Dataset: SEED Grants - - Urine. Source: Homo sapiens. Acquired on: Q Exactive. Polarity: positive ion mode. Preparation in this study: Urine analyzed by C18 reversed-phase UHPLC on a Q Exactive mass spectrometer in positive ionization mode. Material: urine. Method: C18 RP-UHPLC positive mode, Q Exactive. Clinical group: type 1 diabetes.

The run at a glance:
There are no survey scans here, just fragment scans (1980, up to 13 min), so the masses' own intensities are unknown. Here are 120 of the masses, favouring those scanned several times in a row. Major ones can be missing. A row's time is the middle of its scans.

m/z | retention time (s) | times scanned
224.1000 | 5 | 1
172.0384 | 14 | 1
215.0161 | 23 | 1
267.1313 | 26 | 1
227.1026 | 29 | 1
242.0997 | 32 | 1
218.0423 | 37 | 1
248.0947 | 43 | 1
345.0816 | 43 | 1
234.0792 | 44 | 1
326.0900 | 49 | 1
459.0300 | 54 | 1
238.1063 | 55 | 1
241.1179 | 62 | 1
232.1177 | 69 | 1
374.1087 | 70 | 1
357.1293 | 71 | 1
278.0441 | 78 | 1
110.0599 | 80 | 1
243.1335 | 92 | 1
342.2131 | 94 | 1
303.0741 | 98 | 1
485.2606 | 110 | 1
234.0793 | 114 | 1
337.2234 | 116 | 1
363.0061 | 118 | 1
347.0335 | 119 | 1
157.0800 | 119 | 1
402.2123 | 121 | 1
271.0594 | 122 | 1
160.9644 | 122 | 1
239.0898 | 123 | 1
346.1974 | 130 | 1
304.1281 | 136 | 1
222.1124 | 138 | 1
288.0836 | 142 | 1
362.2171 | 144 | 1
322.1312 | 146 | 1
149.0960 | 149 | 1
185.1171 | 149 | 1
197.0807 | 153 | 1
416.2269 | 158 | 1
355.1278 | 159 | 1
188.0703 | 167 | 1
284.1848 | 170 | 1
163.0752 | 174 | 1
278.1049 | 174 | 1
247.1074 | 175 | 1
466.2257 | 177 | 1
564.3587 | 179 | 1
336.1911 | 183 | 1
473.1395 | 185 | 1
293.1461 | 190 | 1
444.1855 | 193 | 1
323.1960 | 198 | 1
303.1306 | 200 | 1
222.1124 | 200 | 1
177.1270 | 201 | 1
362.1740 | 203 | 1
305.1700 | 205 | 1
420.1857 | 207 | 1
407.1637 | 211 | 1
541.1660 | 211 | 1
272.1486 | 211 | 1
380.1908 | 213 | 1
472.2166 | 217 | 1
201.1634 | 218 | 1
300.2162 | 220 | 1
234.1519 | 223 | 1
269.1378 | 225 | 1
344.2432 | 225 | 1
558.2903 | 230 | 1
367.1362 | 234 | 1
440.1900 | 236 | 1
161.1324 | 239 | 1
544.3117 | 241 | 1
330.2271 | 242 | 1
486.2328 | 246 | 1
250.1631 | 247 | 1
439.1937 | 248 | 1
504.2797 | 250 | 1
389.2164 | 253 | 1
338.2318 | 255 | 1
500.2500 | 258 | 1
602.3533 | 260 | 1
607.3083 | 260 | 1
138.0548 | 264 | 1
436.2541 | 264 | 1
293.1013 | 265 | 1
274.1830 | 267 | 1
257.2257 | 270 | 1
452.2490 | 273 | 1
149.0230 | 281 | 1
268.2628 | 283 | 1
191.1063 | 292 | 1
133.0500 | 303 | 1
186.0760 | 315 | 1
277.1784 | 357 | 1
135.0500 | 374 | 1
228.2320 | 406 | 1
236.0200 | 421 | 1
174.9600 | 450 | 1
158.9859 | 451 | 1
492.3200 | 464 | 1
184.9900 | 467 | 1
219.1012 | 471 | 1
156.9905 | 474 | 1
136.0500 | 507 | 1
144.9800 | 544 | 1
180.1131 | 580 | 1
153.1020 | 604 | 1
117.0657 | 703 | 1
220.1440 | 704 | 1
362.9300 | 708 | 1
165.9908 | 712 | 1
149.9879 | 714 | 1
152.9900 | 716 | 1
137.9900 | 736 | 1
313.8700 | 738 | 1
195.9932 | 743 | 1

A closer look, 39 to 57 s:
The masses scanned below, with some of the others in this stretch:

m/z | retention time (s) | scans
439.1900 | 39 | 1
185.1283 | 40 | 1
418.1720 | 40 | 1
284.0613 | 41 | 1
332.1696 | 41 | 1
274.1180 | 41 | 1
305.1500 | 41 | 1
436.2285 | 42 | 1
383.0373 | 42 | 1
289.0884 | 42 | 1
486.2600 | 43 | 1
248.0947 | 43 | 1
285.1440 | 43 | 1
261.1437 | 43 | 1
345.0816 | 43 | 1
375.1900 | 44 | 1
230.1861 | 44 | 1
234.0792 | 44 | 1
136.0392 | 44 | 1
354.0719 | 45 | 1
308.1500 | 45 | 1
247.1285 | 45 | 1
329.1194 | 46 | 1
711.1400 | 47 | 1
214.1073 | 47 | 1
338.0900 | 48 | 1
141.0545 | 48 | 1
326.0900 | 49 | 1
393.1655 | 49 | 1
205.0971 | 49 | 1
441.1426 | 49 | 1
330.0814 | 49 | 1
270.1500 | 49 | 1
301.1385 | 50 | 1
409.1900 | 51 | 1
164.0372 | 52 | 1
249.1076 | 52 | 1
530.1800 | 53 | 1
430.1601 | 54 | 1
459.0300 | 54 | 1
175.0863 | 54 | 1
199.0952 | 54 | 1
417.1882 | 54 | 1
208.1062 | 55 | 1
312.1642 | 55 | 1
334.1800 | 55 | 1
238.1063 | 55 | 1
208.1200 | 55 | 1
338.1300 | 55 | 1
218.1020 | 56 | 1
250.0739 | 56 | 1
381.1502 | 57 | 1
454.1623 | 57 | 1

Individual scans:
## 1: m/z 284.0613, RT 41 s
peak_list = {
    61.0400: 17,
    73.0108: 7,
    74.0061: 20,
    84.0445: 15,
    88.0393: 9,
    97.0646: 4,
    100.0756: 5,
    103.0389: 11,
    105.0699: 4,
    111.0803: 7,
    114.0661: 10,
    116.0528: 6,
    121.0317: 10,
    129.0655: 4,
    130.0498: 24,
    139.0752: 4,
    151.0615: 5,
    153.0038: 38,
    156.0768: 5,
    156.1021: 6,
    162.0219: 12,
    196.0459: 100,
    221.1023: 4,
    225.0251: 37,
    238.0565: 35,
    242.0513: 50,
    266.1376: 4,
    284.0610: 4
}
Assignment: Best ion formula, uncertain: C9H18NO5S2+.
Assigned peaks:
  73.0108 = C3H5S+
  74.0061 = C2H4NS+
  84.0445 = C4H6NO+
  88.0393 = C3H6NO2+
  97.0646 = C6H9O+
  100.0756 = C5H10NO+
  103.0389 = C4H7O3+
  111.0803 = C7H11O+
  116.0528 = C5H10NS+
  121.0317 = C4H9O2S+
  130.0498 = C5H8NO3+
  151.0615 = C6H15S2+
  153.0038 = C4H9O2S2+
  156.1021 = C8H14NO2+
  162.0219 = C5H8NO3S+
  196.0459 = C6H14NO2S2+
  225.0251 = C7H13O4S2+
  238.0565 = C8H16NO3S2+
  242.0513 = C7H16NO4S2+
  284.0610 = C9H18NO5S2+ precursor

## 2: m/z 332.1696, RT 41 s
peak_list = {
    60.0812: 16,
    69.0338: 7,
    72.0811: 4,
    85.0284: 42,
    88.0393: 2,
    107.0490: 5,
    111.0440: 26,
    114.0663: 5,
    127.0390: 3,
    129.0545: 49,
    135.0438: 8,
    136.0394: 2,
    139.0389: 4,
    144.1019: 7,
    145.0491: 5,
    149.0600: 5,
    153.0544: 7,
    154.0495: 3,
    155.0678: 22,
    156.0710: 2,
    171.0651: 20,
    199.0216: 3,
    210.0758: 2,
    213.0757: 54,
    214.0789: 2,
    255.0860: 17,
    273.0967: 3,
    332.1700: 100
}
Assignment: Ion C15H26NO7+, likely [M+H]+ of C15H25NO7; structure open.
Assigned peaks:
  60.0812 = C3H10N+
  69.0338 = C4H5O+
  72.0811 = C4H10N+
  85.0284 = C4H5O2+
  88.0393 = C3H6NO2+
  107.0490 = C7H7O+
  111.0440 = C6H7O2+
  127.0390 = C6H7O3+
  129.0545 = C6H9O3+
  135.0438 = C8H7O2+
  139.0389 = C7H7O3+
  144.1019 = C7H14NO2+
  145.0491 = C6H9O4+
  149.0600 = C9H9O2+
  153.0544 = C8H9O3+
  154.0495 = C7H8NO3+
  171.0651 = C8H11O4+
  213.0757 = C10H13O5+
  255.0860 = C12H15O6+
  273.0967 = C12H17O7+
  332.1700 = C15H26NO7+ precursor

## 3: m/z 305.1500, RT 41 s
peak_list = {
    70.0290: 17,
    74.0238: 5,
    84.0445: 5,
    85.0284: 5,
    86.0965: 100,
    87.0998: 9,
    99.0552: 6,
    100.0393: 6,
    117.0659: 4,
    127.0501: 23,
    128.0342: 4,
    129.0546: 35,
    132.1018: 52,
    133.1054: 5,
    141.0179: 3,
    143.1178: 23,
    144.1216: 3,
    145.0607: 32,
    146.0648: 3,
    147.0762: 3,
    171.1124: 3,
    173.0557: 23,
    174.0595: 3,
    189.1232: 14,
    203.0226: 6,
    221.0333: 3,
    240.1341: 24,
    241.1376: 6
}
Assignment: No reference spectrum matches. Ranked ion formulas (unconfirmed): C16H21N2O4+ 0.12. Small ions: 173.0557 C6H9N2O4+, 145.0607 C5H9N2O3+, 143.1178 C7H15N2O+, 132.1018 C6H14NO2+, 129.0546 C6H9O3+, 127.0501 C5H7N2O2+, 100.0393 C4H6NO2+, 99.0552 C4H7N2O+, 86.0965 C5H12N+, 84.0445 C4H6NO+, 70.0290 C3H4NO+. Commonly read as 86.0965 (leucine or isoleucine immonium), though other structures fit.

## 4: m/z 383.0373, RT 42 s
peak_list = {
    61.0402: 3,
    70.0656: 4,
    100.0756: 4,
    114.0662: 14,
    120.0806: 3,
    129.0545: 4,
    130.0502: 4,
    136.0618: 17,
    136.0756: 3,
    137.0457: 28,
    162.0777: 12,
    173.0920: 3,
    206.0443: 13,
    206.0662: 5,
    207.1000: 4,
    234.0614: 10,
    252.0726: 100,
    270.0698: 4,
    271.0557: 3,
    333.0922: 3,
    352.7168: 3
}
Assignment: Ion formula C14H16KO10+; adduct and structure open. This ion alone may not settle the call. Much of the strong signal is not assigned to this ion.

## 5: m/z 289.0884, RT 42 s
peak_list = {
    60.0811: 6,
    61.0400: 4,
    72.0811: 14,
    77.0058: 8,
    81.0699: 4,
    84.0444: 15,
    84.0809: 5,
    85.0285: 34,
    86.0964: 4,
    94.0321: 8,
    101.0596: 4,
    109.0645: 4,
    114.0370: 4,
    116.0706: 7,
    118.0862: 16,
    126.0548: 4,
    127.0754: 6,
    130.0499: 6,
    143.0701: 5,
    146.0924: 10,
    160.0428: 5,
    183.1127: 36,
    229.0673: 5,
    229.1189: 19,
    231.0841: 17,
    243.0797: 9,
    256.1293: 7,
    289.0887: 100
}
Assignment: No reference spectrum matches. Formula: undetermined. Mass differences fit C2H4O2 to 229.0673. Small ions: 143.0701 C7H11O3+, 127.0754 C7H11O2+, 109.0645 C7H9O+, 101.0596 C5H9O2+, 86.0964 C5H12N+, 85.0285 C4H5O2+, 84.0809 C5H10N+, 84.0444 C4H6NO+, 81.0699 C6H9+, 72.0811 C4H10N+, 60.0811 C3H10N+. Commonly read as 85.0285 (the acylcarnitine marker), 84.0809 (lysine or pipecolate immonium), 84.0444 (glutamate or glutamine fragment), though other structures fit.

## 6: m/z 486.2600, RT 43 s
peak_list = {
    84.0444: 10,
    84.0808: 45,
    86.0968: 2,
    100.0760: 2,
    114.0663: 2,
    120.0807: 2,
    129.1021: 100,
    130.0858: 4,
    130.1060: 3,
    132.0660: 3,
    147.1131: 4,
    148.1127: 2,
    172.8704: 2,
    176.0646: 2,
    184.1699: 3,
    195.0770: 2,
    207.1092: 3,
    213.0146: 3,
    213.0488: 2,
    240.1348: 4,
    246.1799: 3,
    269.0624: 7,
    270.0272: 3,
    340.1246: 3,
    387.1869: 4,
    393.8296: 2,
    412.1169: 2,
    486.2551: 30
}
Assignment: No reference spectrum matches. Formula: undetermined. Small ions: 129.1021 C6H13N2O+, 84.0808 C5H10N+, 84.0444 C4H6NO+. Commonly read as 84.0808 (lysine or pipecolate immonium), though other structures fit.

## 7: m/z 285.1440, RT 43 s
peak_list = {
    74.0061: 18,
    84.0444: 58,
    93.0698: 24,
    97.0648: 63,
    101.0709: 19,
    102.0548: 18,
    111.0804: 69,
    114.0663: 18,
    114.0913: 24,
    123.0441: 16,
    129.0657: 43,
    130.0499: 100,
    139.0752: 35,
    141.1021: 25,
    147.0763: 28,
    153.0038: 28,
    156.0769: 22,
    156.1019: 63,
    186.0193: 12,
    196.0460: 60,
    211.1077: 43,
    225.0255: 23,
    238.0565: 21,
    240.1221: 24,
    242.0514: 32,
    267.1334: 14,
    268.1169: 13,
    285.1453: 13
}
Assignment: Best ion formula, uncertain: C13H21N2O5+.
Assigned peaks:
  84.0444 = C4H6NO+
  93.0698 = C7H9+
  97.0648 = C6H9O+
  101.0709 = C4H9N2O+
  102.0548 = C4H8NO2+
  111.0804 = C7H11O+
  114.0913 = C6H12NO+
  123.0441 = C7H7O2+
  129.0657 = C5H9N2O2+
  130.0499 = C5H8NO3+
  139.0752 = C8H11O2+
  141.1021 = C7H13N2O+
  147.0763 = C5H11N2O3+
  156.1019 = C8H14NO2+
  211.1077 = C10H15N2O3+
  240.1221 = C12H18NO4+
  267.1334 = C13H19N2O4+
  268.1169 = C13H18NO5+
  285.1453 = C13H21N2O5+ precursor

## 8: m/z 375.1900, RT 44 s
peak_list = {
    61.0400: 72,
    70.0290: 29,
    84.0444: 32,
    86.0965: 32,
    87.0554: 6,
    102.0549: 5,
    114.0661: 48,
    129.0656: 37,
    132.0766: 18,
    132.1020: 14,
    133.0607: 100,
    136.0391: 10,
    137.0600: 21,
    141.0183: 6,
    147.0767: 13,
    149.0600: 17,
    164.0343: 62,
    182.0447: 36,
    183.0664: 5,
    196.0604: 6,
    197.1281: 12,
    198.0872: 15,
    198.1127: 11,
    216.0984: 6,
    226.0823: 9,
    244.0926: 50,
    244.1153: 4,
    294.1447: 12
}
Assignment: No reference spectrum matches. Formula: undetermined. Small ions: 147.0767 C5H11N2O3+, 141.0183 C6H5O4+, 137.0600 C8H9O2+, 132.1020 C6H14NO2+, 129.0656 C5H9N2O2+, 114.0661 C4H8N3O+, 102.0549 C4H8NO2+, 87.0554 C3H7N2O+, 86.0965 C5H12N+, 84.0444 C4H6NO+, 70.0290 C3H4NO+. Commonly read as 86.0965 (leucine or isoleucine immonium), 84.0444 (glutamate or glutamine fragment), though other structures fit.

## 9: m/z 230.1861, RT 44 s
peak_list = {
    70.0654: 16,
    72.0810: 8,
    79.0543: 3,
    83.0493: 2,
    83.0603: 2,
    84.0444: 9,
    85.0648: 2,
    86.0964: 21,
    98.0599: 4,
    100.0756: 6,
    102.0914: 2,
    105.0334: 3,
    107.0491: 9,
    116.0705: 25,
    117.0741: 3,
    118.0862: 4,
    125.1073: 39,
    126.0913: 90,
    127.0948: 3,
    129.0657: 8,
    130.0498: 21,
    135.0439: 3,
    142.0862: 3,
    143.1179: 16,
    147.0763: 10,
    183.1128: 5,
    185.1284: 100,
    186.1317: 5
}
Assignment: Best ion formula, uncertain: C11H24N3O2+.
Assigned peaks:
  70.0654 = C4H8N+
  72.0810 = C4H10N+
  84.0444 = C4H6NO+
  86.0964 = C5H12N+
  100.0756 = C5H10NO+
  107.0491 = C7H7O+
  116.0705 = C5H10NO2+
  125.1073 = C7H13N2+
  126.0913 = C7H12NO+
  129.0657 = C5H9N2O2+
  143.1179 = C7H15N2O+
  185.1284 = C9H17N2O2+

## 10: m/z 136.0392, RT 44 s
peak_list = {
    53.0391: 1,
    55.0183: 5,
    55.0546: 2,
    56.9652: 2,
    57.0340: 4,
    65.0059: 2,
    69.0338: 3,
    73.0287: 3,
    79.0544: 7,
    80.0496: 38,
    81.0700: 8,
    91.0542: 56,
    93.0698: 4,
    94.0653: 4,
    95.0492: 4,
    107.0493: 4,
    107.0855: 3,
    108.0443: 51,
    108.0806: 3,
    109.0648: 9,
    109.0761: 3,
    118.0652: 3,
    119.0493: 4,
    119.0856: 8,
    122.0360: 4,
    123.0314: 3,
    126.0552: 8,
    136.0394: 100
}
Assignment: Ion formula C7H6NO2+; adduct and structure open.

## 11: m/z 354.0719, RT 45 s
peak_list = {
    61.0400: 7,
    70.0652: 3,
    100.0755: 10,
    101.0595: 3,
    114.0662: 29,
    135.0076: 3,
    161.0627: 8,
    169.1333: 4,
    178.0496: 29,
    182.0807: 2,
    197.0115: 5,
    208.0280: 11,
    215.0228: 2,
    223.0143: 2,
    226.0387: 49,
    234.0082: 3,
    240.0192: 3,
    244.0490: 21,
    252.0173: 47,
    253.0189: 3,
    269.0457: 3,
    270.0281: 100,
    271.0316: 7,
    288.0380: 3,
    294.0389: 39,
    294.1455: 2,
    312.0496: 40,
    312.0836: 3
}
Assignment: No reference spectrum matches. Formula: undetermined. Small ions: 114.0662 C4H8N3O+, 100.0755 C5H10NO+.

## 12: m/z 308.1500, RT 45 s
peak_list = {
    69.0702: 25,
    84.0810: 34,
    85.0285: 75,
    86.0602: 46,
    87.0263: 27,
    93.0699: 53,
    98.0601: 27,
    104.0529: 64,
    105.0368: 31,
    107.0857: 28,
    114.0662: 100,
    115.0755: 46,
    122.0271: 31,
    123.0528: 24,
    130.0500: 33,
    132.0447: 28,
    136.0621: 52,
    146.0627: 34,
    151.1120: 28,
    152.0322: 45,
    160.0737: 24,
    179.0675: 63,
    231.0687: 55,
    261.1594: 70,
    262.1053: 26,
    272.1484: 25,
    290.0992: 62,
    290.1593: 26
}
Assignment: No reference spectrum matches. Formula: undetermined. Small ions: 151.1120 C10H15O+, 130.0500 C5H8NO3+, 115.0755 C6H11O2+, 114.0662 C4H8N3O+, 107.0857 C8H11+, 98.0601 C5H8NO+, 93.0699 C7H9+, 86.0602 C4H8NO+, 85.0285 C4H5O2+, 84.0810 C5H10N+, 69.0702 C5H9+. Commonly read as 84.0810 (lysine or pipecolate immonium), though other structures fit.

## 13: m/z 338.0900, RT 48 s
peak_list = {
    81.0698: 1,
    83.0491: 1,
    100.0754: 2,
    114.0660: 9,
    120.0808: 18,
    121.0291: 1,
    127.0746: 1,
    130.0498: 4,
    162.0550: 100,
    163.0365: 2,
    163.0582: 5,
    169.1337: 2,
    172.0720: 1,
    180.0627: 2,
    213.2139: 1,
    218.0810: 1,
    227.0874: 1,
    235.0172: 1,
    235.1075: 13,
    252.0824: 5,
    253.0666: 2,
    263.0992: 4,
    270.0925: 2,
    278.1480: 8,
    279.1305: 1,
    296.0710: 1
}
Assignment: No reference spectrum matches. Ranked ion formulas (unconfirmed): C15H17ClN3O4+ 0.15. Small ions: 120.0808 C8H10N+, 114.0660 C4H8N3O+. Commonly read as 120.0808 (phenylalanine immonium), though other structures fit.

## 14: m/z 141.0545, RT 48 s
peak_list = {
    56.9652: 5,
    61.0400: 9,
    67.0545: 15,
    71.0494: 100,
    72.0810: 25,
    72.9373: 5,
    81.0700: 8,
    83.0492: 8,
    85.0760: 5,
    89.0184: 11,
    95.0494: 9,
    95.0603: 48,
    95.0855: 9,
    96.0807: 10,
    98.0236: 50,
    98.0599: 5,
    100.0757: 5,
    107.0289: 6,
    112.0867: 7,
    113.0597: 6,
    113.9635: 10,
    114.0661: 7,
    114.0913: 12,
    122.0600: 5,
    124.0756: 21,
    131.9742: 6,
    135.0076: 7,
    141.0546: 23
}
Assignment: Best ion formula, uncertain: C7H9O3+.

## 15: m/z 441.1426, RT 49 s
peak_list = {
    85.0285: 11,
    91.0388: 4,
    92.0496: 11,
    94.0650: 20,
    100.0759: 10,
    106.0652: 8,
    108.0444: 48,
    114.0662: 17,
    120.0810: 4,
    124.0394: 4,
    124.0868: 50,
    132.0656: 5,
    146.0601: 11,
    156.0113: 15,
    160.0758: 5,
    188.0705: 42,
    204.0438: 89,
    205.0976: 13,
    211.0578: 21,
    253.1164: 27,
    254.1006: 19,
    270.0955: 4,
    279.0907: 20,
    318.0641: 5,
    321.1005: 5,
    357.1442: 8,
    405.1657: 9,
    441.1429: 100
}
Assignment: Likely Cc1cc(C)nc(NS(=O)(=O)c2ccc(NC3OC(CO)C(O)C(O)C3O)cc2)n1 (C18H24N4O7S, [M+H]+). Likely class: Benzene and substituted derivatives.
Chance of each structure for C18H24N4O7S [M+H]+:
  Cc1cc(C)nc(NS(=O)(=O)c2ccc(NC3OC(CO)C(O)C(O)C3O)cc2)n1 74%
  not listed 26%
Assigned peaks:
  85.0285 = C4H5O2+
  91.0388 = C3H7O3+
  92.0496 = C6H6N+
  94.0650 = C6H8N+
  100.0759 = C5H10NO+
  106.0652 = C7H8N+
  108.0444 = C6H6NO+
  114.0662 = C4H8N3O+
  120.0810 = C8H10N+
  124.0394 = C6H6NO2+
  124.0868 = C6H10N3+ (piece *Nc1nc(C)cc(C)n1)
  132.0656 = C5H10NO3+
  146.0601 = C9H8NO+
  156.0113 = C6H6NO2S+
  160.0758 = C10H10NO+
  188.0705 = C11H10NO2+
  205.0976 = C11H13N2O2+
  211.0578 = C14H11S+
  279.0907 = C12H15N4O2S+ (piece *Nc1ccc(S(=O)(=O)Nc2nc(C)cc(C)n2)cc1)
  318.0641 = C12H16NO7S+ (piece *S(=O)(=O)c1ccc(NC2OC(CO)C(O)C(O)C2O)cc1)
  441.1429 = C18H25N4O7S+ precursor

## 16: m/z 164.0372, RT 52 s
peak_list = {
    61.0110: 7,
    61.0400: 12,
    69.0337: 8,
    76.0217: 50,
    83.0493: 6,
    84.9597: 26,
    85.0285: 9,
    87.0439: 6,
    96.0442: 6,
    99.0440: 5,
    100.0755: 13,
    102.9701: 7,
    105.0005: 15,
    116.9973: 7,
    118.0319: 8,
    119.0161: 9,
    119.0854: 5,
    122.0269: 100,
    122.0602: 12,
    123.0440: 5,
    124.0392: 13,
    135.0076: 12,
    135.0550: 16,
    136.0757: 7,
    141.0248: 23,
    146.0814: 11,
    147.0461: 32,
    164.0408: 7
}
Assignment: Ion C5H10NO3S+, likely [M+H]+ of C5H9NO3S; structure open. Likely class: Carboxylic acids and derivatives. A better scan would help confirm this.
Chance of each structure for C5H9NO3S [M+H]+:
  N-acetyl-l-cysteine, CC(=O)NC(CS)C(=O)O 25%
  S-Acetyl-Cysteine, CC(=O)SCC(N)C(=O)O 7%
  not listed 68%
Assigned peaks:
  61.0110 = C2H5S+
  69.0337 = C4H5O+
  76.0217 = C2H6NS+
  83.0493 = C5H7O+
  85.0285 = C4H5O2+
  87.0439 = C4H7O2+
  96.0442 = C5H6NO+
  99.0440 = C5H7O2+
  100.0755 = C5H10NO+
  105.0005 = C3H5O2S+
  118.0319 = C4H8NOS+
  119.0161 = C4H7O2S+
  122.0269 = C3H8NO2S+

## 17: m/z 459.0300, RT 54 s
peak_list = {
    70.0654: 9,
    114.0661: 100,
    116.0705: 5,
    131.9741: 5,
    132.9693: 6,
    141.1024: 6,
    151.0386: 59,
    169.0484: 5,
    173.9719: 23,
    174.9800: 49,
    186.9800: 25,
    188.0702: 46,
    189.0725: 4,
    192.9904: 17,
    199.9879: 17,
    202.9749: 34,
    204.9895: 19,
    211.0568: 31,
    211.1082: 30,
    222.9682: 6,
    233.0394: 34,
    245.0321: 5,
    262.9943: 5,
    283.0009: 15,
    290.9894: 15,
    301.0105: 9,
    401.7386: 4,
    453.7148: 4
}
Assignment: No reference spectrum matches. Formula: undetermined. Small ions: 141.1024 C7H13N2O+, 116.0705 C5H10NO2+, 114.0661 C4H8N3O+, 70.0654 C4H8N+.

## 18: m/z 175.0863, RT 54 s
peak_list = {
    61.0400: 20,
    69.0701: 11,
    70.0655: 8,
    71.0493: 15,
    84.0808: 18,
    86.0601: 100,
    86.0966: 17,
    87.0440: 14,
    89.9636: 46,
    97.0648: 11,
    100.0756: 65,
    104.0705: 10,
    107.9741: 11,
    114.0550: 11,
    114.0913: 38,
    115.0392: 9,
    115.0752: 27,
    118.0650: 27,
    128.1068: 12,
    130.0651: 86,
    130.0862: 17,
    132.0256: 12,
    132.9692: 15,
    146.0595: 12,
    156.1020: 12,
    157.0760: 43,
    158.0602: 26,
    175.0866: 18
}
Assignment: Ion C10H11N2O+, likely [M+H]+ of C10H10N2O; structure open.
Chance of each structure for C10H10N2O [M+H]+:
  2-amino-1-(1H-indol-3-yl)ethanone, NCC(=O)c1c[nH]c2ccccc12 13%
  N-(1H-indol-3-ylmethyl)formamide, O=CNCc1c[nH]c2ccccc12 3%
  not listed 84%
Assigned peaks:
  70.0655 = C4H8N+
  71.0493 = C4H7O+
  86.0601 = C4H8NO+
  97.0648 = C6H9O+
  118.0650 = C8H8N+
  130.0651 = C9H8N+
  146.0595 = C9H8NO+
  157.0760 = C10H9N2+
  158.0602 = C10H8NO+
  175.0866 = C10H11N2O+ precursor

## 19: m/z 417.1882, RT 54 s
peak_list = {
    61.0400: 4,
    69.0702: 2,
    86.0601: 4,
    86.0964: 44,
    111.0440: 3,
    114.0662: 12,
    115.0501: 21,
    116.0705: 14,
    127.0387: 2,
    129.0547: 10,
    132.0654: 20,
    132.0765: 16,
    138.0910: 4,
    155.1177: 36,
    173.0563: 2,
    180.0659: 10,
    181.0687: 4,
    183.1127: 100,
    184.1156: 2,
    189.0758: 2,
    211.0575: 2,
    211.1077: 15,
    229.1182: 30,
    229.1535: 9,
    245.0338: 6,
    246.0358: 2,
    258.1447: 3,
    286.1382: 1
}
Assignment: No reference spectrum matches. Ranked ion formulas (unconfirmed): C19H25N6O5+ 0.14. Small ions: 155.1177 C8H15N2O+, 132.0654 C5H10NO3+, 129.0547 C6H9O3+, 116.0705 C5H10NO2+, 115.0501 C4H7N2O2+, 114.0662 C4H8N3O+, 86.0964 C5H12N+. Commonly read as 86.0964 (leucine or isoleucine immonium), though other structures fit.

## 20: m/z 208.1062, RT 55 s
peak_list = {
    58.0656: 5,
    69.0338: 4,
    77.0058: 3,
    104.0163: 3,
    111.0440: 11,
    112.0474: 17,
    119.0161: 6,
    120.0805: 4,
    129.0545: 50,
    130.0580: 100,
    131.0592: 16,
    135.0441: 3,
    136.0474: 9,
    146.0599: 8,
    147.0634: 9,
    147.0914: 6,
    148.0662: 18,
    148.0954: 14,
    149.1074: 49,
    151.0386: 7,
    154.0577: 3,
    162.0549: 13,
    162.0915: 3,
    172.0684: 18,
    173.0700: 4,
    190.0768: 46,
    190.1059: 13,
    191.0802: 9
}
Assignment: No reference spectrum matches. Formula: undetermined. Small ions: 149.1074 C9H13N2+, 147.0914 C9H11N2+, 129.0545 C6H9O3+, 111.0440 C6H7O2+.

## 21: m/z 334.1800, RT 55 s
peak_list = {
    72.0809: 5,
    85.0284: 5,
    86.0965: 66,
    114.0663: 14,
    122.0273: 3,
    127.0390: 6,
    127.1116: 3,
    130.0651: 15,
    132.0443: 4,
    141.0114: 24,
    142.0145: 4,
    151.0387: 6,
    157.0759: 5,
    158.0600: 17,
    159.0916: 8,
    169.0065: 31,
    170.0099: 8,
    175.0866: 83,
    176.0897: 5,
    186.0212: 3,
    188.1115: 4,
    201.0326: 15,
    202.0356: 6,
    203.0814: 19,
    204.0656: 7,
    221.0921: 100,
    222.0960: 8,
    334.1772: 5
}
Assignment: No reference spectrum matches. Formula: undetermined. Small ions: 159.0916 C10H11N2+, 157.0759 C10H9N2+, 130.0651 C9H8N+, 127.0390 C6H7O3+, 114.0663 C4H8N3O+, 86.0965 C5H12N+. Commonly read as 130.0651 (indole methylene), 86.0965 (leucine or isoleucine immonium), though other structures fit.

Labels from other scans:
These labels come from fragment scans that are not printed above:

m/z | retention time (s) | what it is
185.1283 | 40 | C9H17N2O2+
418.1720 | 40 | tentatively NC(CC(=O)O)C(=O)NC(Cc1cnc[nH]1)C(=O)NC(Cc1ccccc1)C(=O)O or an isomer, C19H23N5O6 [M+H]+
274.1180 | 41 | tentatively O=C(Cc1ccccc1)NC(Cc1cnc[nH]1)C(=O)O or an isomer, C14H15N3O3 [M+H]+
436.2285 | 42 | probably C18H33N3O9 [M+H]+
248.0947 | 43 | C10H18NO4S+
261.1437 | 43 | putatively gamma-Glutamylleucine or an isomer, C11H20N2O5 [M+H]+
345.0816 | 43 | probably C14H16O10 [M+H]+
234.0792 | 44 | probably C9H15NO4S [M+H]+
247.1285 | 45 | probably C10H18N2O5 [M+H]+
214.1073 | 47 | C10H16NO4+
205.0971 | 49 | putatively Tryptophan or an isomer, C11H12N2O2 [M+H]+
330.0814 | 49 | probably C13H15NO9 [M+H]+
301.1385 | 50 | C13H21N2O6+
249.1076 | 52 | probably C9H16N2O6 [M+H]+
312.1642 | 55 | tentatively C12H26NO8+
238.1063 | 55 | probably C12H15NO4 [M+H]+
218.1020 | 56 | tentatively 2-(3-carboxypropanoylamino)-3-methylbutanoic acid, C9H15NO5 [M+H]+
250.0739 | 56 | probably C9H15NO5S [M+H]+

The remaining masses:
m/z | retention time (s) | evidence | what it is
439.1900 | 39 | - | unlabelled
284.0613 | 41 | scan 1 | tentatively C9H18NO5S2+
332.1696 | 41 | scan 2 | probably C15H25NO7 [M+H]+
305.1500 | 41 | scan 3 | unlabelled
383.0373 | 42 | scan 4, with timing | probably [M+K]+ of the molecule that gives 345.0816 (C14H16O10)
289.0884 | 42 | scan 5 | unlabelled
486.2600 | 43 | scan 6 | unlabelled
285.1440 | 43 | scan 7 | tentatively C13H21N2O5+
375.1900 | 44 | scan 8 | unlabelled
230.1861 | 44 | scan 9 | tentatively C11H24N3O2+
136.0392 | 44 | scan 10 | probably C7H6NO2+
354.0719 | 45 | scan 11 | unlabelled
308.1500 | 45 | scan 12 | unlabelled
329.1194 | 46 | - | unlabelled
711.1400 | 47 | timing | probably [2M+Na]+ of the molecule that gives 345.0816 (C14H16O10)
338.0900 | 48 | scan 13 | unlabelled
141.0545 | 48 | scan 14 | tentatively C7H9O3+
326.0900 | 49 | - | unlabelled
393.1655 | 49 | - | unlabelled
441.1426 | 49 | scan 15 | likely Cc1cc(C)nc(NS(=O)(=O)c2ccc(NC3OC(CO)C(O)C(O)C3O)cc2)n1, C18H24N4O7S [M+H]+
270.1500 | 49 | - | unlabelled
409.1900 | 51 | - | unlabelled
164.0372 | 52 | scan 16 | probably C5H9NO3S [M+H]+
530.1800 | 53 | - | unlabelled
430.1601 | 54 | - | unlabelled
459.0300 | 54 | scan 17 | unlabelled
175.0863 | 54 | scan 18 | probably C10H10N2O [M+H]+
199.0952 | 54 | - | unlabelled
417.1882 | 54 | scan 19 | unlabelled
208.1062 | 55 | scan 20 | unlabelled
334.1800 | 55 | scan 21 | unlabelled
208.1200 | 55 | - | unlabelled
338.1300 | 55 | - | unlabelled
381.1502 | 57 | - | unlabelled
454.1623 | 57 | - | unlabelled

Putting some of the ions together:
- At 43 s, 3 masses probably come from one molecule, C14H16O10: 345.0816 [M+H]+, 383.0373 [M+K]+ and 711.1400 [2M+Na]+.